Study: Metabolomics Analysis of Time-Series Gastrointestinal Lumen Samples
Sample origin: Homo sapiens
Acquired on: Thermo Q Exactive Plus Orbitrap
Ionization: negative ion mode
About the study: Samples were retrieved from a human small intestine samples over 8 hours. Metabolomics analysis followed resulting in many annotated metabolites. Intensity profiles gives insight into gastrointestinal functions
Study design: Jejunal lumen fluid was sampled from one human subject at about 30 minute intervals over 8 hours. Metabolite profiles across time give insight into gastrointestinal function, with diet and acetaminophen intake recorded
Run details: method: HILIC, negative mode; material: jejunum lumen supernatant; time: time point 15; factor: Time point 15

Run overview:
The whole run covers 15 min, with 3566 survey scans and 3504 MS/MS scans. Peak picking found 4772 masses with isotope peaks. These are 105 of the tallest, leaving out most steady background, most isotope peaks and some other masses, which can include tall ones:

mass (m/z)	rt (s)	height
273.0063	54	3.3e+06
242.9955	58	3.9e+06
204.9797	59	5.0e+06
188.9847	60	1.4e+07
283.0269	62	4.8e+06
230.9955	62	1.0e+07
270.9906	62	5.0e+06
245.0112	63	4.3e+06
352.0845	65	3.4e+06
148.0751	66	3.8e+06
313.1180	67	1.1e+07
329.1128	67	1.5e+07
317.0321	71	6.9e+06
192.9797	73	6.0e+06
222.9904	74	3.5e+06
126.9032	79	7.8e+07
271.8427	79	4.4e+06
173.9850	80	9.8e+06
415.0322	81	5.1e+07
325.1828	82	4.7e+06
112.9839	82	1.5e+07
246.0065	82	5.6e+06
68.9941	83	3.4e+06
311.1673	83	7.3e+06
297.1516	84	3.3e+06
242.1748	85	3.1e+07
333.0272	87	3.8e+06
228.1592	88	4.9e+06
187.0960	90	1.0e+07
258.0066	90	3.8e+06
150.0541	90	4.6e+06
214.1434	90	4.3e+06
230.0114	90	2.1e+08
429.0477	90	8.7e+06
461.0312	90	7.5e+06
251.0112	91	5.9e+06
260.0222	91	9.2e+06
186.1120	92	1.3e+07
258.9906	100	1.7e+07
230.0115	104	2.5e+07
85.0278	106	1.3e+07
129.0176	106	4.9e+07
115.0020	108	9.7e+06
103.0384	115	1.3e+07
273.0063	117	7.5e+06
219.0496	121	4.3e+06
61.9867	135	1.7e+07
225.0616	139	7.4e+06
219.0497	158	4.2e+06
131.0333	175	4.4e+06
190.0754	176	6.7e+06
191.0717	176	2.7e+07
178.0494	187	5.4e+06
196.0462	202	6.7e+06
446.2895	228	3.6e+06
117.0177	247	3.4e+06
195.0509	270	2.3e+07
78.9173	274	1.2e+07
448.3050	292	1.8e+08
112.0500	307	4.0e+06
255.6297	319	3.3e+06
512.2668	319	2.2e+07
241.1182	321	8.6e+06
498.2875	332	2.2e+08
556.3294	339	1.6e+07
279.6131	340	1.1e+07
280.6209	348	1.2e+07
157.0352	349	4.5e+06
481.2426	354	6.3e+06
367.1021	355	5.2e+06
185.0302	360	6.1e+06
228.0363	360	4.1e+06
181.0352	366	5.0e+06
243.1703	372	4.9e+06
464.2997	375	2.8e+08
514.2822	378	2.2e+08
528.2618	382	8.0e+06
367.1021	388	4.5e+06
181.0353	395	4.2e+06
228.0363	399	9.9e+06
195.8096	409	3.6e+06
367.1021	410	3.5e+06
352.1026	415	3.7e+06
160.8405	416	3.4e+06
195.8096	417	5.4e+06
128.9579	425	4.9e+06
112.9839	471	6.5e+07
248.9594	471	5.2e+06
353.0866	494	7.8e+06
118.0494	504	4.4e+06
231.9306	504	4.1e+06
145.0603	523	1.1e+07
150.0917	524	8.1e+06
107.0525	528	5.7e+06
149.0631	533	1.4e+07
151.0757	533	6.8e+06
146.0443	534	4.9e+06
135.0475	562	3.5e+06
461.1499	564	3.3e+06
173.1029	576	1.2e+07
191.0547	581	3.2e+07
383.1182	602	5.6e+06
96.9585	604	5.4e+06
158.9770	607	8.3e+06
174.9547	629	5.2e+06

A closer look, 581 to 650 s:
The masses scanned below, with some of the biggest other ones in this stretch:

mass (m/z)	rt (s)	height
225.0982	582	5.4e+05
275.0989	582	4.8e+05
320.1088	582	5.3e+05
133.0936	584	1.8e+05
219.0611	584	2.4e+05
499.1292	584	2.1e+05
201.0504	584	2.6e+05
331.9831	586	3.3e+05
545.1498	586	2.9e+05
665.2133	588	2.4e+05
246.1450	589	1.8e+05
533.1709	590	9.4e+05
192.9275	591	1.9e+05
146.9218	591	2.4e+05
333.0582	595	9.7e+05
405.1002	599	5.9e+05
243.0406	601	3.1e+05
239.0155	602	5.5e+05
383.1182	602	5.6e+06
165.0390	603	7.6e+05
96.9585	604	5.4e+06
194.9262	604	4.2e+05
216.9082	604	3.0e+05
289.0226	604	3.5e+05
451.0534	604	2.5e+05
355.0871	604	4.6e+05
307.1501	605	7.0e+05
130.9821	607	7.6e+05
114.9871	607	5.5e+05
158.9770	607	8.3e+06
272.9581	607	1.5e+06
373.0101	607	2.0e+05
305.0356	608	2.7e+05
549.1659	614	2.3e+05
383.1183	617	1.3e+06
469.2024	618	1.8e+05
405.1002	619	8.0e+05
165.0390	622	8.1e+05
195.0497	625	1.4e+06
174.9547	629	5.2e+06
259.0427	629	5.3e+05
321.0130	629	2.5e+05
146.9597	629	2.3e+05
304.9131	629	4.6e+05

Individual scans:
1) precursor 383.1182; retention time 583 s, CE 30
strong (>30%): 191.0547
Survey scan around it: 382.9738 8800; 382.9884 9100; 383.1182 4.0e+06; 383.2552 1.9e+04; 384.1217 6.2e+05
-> Ion formula probably C14H23O12-. Estimated probability 0.86.
Peak assignments: 191.0547 = C7H11O6-

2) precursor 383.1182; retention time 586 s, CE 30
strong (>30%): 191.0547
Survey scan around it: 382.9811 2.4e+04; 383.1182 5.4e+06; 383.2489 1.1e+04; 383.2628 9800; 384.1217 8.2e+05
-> Ion formula probably C14H23O12-. Estimated probability 0.86.
Peak assignments: 191.0547 = C7H11O6-

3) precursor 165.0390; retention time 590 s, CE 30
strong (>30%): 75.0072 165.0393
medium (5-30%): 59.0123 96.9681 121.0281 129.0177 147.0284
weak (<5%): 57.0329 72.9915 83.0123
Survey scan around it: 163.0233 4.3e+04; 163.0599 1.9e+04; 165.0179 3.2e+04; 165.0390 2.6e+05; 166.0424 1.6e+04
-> [M-H]- of C5H10O6, probably Xylonic acid, O=C(O)C(O)C(O)C(O)CO. Estimated probability 0.78. Class: Organooxygen compounds.
Peak assignments: 59.0123 = C2H3O2- acetate or sugar cross-ring ion; 75.0072 = C2H3O3- loss of C3H6O3; 83.0123 = C4H3O2-; 129.0177 = C5H5O4- loss of 2 H2O; 147.0284 = C5H7O5- loss of H2O; 165.0393 = precursor
Candidates for C5H10O6 [M-H]-, with the chance of each: Xylonic acid, O=C(O)C(O)C(O)C(O)CO (0.78); other (0.22)

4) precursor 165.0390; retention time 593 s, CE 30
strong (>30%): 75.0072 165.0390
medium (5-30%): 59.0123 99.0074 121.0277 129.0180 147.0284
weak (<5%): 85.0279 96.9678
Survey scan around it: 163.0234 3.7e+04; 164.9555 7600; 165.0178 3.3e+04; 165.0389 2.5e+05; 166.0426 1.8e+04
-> [M-H]- of C5H10O6, probably Xylonic acid, O=C(O)C(O)C(O)C(O)CO. Estimated probability 0.76. Class: Organooxygen compounds.
Peak assignments: 59.0123 = C2H3O2- acetate or sugar cross-ring ion; 75.0072 = C2H3O3- loss of C3H6O3; 99.0074 = C4H3O3-; 129.0180 = C5H5O4- loss of 2 H2O; 147.0284 = C5H7O5- loss of H2O; 165.0390 = precursor
Candidates for C5H10O6 [M-H]-, with the chance of each: Xylonic acid, O=C(O)C(O)C(O)C(O)CO (0.76); other (0.24)

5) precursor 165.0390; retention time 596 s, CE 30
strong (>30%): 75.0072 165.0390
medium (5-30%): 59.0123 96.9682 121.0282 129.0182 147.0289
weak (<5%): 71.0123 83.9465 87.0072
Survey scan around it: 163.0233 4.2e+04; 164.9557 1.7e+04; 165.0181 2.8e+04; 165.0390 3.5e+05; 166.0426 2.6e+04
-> [M-H]- of C5H10O6, probably Xylonic acid, O=C(O)C(O)C(O)C(O)CO. Estimated probability 0.76. Class: Organooxygen compounds.
Peak assignments: 59.0123 = C2H3O2- acetate or sugar cross-ring ion; 71.0123 = C3H3O2- loss of C2H6O4; 75.0072 = C2H3O3- loss of C3H6O3; 129.0182 = C5H5O4- loss of 2 H2O; 147.0289 = C5H7O5- loss of H2O; 165.0390 = precursor
Candidates for C5H10O6 [M-H]-, with the chance of each: Xylonic acid, O=C(O)C(O)C(O)C(O)CO (0.76); other (0.24)

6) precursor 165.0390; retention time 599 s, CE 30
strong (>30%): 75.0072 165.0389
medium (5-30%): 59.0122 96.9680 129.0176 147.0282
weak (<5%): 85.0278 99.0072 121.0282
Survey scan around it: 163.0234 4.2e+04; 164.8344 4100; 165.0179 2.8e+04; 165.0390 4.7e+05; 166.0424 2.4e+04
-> [M-H]- of C5H10O6, probably Xylonic acid, O=C(O)C(O)C(O)C(O)CO. Estimated probability 0.77.
Peak assignments: 75.0072 = C2H3O3- loss of C3H6O3; 129.0176 = C5H5O4- loss of 2 H2O; 147.0282 = C5H7O5- loss of H2O; 165.0389 = precursor
Candidates for C5H10O6 [M-H]-, with the chance of each: Xylonic acid, O=C(O)C(O)C(O)C(O)CO (0.77); other (0.23)

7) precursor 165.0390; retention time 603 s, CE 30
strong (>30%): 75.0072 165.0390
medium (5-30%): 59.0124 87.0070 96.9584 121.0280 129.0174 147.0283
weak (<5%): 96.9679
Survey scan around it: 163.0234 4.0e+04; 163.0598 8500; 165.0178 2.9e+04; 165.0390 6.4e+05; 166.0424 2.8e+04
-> [M-H]- of C5H10O6, probably Xylonic acid, O=C(O)C(O)C(O)C(O)CO. Estimated probability 0.77. Class: Organooxygen compounds.
Peak assignments: 59.0124 = C2H3O2- acetate or sugar cross-ring ion; 75.0072 = C2H3O3- loss of C3H6O3; 87.0070 = C3H3O3- loss of C2H6O3; 129.0174 = C5H5O4- loss of 2 H2O; 147.0283 = C5H7O5- loss of H2O; 165.0390 = precursor
Candidates for C5H10O6 [M-H]-, with the chance of each: Xylonic acid, O=C(O)C(O)C(O)C(O)CO (0.77); other (0.23)

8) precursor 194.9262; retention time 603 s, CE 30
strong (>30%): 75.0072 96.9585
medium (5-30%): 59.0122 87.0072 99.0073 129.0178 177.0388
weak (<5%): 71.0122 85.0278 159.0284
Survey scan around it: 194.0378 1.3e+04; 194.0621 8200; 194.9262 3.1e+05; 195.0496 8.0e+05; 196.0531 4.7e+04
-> Possibly a dimer of the ion at 96.9585. The spectrum may be mixed.

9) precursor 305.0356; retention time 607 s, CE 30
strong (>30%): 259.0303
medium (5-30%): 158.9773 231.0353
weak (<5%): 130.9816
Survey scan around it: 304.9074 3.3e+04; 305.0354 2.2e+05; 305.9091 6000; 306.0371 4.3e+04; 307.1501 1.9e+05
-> Tentative formulas, best first: C8H9N4O9-, score 0.12.

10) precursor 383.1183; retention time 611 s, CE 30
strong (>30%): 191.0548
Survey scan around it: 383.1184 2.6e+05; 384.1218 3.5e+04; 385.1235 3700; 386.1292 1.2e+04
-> Ion formula probably C14H23O12-. This scan alone may not settle the call. Estimated probability 0.85.
Peak assignments: 191.0548 = C7H11O6-

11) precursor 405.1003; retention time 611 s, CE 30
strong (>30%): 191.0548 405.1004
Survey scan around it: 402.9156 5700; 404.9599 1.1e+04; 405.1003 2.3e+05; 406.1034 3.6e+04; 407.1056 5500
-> Ion formula probably C14H22NaO12-. Another ion of the same compound would help confirm this. Estimated probability 0.85.
Peak assignments: 191.0548 = C7H11O6-; 405.1004 = precursor

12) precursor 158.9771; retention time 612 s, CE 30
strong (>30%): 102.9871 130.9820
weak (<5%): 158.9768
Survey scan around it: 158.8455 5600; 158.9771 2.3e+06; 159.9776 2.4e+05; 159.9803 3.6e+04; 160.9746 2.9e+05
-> Probably not a sample metabolite as such: magnesium adduct ion, MgC3H3O6-. Estimated probability 0.86.

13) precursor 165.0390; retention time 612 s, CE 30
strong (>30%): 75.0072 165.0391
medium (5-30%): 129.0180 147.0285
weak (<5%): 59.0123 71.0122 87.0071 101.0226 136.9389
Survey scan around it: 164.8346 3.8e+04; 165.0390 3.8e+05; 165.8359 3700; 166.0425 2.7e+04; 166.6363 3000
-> [M-H]- of C5H10O6, probably Xylonic acid, O=C(O)C(O)C(O)C(O)CO. Estimated probability 0.77. Class: Organooxygen compounds.
Peak assignments: 59.0123 = C2H3O2- acetate or sugar cross-ring ion; 75.0072 = C2H3O3- loss of C3H6O3; 129.0180 = C5H5O4- loss of 2 H2O; 147.0285 = C5H7O5- loss of H2O; 165.0391 = precursor
Candidates for C5H10O6 [M-H]-, with the chance of each: Xylonic acid, O=C(O)C(O)C(O)C(O)CO (0.77); other (0.23)

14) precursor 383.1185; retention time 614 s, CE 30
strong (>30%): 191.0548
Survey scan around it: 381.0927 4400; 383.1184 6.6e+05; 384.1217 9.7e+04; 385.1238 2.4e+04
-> Ion formula probably C14H23O12-. This scan alone may not settle the call. Estimated probability 0.85.
Peak assignments: 191.0548 = C7H11O6-

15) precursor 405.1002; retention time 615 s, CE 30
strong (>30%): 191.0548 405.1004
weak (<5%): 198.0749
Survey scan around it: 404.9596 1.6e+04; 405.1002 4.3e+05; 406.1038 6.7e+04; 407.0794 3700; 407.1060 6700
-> Ion formula probably C14H22NaO12-. Another ion of the same compound would help confirm this. Estimated probability 0.85.
Peak assignments: 191.0548 = C7H11O6-; 405.1004 = precursor

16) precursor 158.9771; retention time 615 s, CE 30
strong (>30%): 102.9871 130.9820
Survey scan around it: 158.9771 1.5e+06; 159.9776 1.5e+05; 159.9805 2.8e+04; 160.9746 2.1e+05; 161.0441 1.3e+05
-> Probably not a sample metabolite as such: magnesium adduct ion, MgC3H3O6-. Estimated probability 0.86.

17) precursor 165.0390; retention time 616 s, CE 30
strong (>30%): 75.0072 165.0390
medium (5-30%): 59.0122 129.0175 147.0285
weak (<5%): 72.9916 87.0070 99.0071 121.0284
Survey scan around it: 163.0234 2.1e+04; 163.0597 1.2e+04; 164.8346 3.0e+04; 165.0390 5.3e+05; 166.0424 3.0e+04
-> [M-H]- of C5H10O6, probably Xylonic acid, O=C(O)C(O)C(O)C(O)CO. Estimated probability 0.79.
Peak assignments: 75.0072 = C2H3O3- loss of C3H6O3; 129.0175 = C5H5O4- loss of 2 H2O; 147.0285 = C5H7O5- loss of H2O; 165.0390 = precursor
Candidates for C5H10O6 [M-H]-, with the chance of each: Xylonic acid, O=C(O)C(O)C(O)C(O)CO (0.79); other (0.21)

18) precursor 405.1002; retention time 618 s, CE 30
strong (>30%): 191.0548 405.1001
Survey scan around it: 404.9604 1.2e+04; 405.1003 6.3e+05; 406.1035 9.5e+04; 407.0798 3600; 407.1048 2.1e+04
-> Ion formula probably C14H22NaO12-. Another ion of the same compound would help confirm this. Estimated probability 0.85.
Peak assignments: 191.0548 = C7H11O6-; 405.1001 = precursor

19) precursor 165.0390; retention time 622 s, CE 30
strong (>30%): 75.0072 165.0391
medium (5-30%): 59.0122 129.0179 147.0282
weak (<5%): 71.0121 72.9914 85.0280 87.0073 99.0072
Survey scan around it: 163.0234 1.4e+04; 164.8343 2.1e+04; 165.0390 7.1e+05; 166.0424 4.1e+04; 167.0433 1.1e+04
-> [M-H]- of C5H10O6, probably Xylonic acid, O=C(O)C(O)C(O)C(O)CO. Estimated probability 0.80. Class: Organooxygen compounds.
Peak assignments: 71.0121 = C3H3O2- loss of C2H6O4; 72.9914 = C2HO3- loss of C3H8O3; 75.0072 = C2H3O3- loss of C3H6O3; 85.0280 = C4H5O2- loss of CH4O4; 87.0073 = C3H3O3- loss of C2H6O3; 99.0072 = C4H3O3-; 129.0179 = C5H5O4- loss of 2 H2O; 147.0282 = C5H7O5- loss of H2O; 165.0391 = precursor
Candidates for C5H10O6 [M-H]-, with the chance of each: Xylonic acid, O=C(O)C(O)C(O)C(O)CO (0.80); other (0.20)

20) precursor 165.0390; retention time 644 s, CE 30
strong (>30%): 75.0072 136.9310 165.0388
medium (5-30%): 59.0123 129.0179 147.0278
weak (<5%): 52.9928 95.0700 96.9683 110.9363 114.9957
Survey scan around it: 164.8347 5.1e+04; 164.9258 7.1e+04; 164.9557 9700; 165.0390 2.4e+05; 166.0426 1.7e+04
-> [M-H]- of C5H10O6, probably Xylonic acid, O=C(O)C(O)C(O)C(O)CO. Estimated probability 0.79. Class: Organooxygen compounds.
Peak assignments: 59.0123 = C2H3O2- acetate or sugar cross-ring ion; 75.0072 = C2H3O3- loss of C3H6O3; 129.0179 = C5H5O4- loss of 2 H2O; 147.0278 = C5H7O5- loss of H2O; 165.0388 = precursor
Candidates for C5H10O6 [M-H]-, with the chance of each: Xylonic acid, O=C(O)C(O)C(O)C(O)CO (0.79); other (0.21)

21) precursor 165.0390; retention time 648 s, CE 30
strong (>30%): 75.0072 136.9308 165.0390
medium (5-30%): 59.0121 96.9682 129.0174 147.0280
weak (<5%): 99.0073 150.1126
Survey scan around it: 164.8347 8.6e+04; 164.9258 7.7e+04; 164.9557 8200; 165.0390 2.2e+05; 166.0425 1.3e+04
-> [M-H]- of C5H10O6, probably Xylonic acid, O=C(O)C(O)C(O)C(O)CO. Estimated probability 0.80. Class: Organooxygen compounds.
Peak assignments: 75.0072 = C2H3O3- loss of C3H6O3; 99.0073 = C4H3O3-; 129.0174 = C5H5O4- loss of 2 H2O; 147.0280 = C5H7O5- loss of H2O; 165.0390 = precursor
Candidates for C5H10O6 [M-H]-, with the chance of each: Xylonic acid, O=C(O)C(O)C(O)C(O)CO (0.80); other (0.20)

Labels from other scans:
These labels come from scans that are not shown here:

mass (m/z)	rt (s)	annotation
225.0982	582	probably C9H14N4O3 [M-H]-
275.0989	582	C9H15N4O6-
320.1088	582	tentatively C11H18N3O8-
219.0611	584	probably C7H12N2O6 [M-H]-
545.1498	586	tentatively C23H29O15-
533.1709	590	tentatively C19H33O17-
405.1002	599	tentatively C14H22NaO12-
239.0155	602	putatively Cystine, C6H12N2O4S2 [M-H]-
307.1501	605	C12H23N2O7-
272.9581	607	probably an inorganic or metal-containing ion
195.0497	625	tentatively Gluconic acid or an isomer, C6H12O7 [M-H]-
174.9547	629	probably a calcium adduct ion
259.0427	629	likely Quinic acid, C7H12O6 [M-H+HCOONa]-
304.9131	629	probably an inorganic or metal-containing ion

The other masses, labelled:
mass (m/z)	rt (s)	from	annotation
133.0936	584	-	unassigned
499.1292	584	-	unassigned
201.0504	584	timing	probably [M-H-H2O]- of the molecule that gives 219.0611 (C7H12N2O6)
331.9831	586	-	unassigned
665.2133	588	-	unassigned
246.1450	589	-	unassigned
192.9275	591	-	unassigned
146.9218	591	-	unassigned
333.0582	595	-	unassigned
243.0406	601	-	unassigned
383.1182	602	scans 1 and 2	tentatively C14H23O12-
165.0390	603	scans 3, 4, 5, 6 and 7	likely Xylonic acid, C5H10O6 [M-H]-
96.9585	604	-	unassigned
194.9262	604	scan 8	unassigned
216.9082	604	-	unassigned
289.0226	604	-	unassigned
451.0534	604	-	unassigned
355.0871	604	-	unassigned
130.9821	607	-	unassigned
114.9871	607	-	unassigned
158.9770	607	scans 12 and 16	probably a magnesium adduct ion
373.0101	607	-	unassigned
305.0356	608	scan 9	unassigned
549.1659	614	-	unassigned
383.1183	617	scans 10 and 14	tentatively C14H23O12-
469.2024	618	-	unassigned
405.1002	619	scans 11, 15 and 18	tentatively C14H22NaO12-
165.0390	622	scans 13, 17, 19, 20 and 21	likely Xylonic acid, C5H10O6 [M-H]-
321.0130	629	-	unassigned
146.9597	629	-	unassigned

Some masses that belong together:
- At 584 s, 2 masses probably come from one molecule, C7H12N2O6: 219.0611 [M-H]- and 201.0504 [M-H-H2O]-.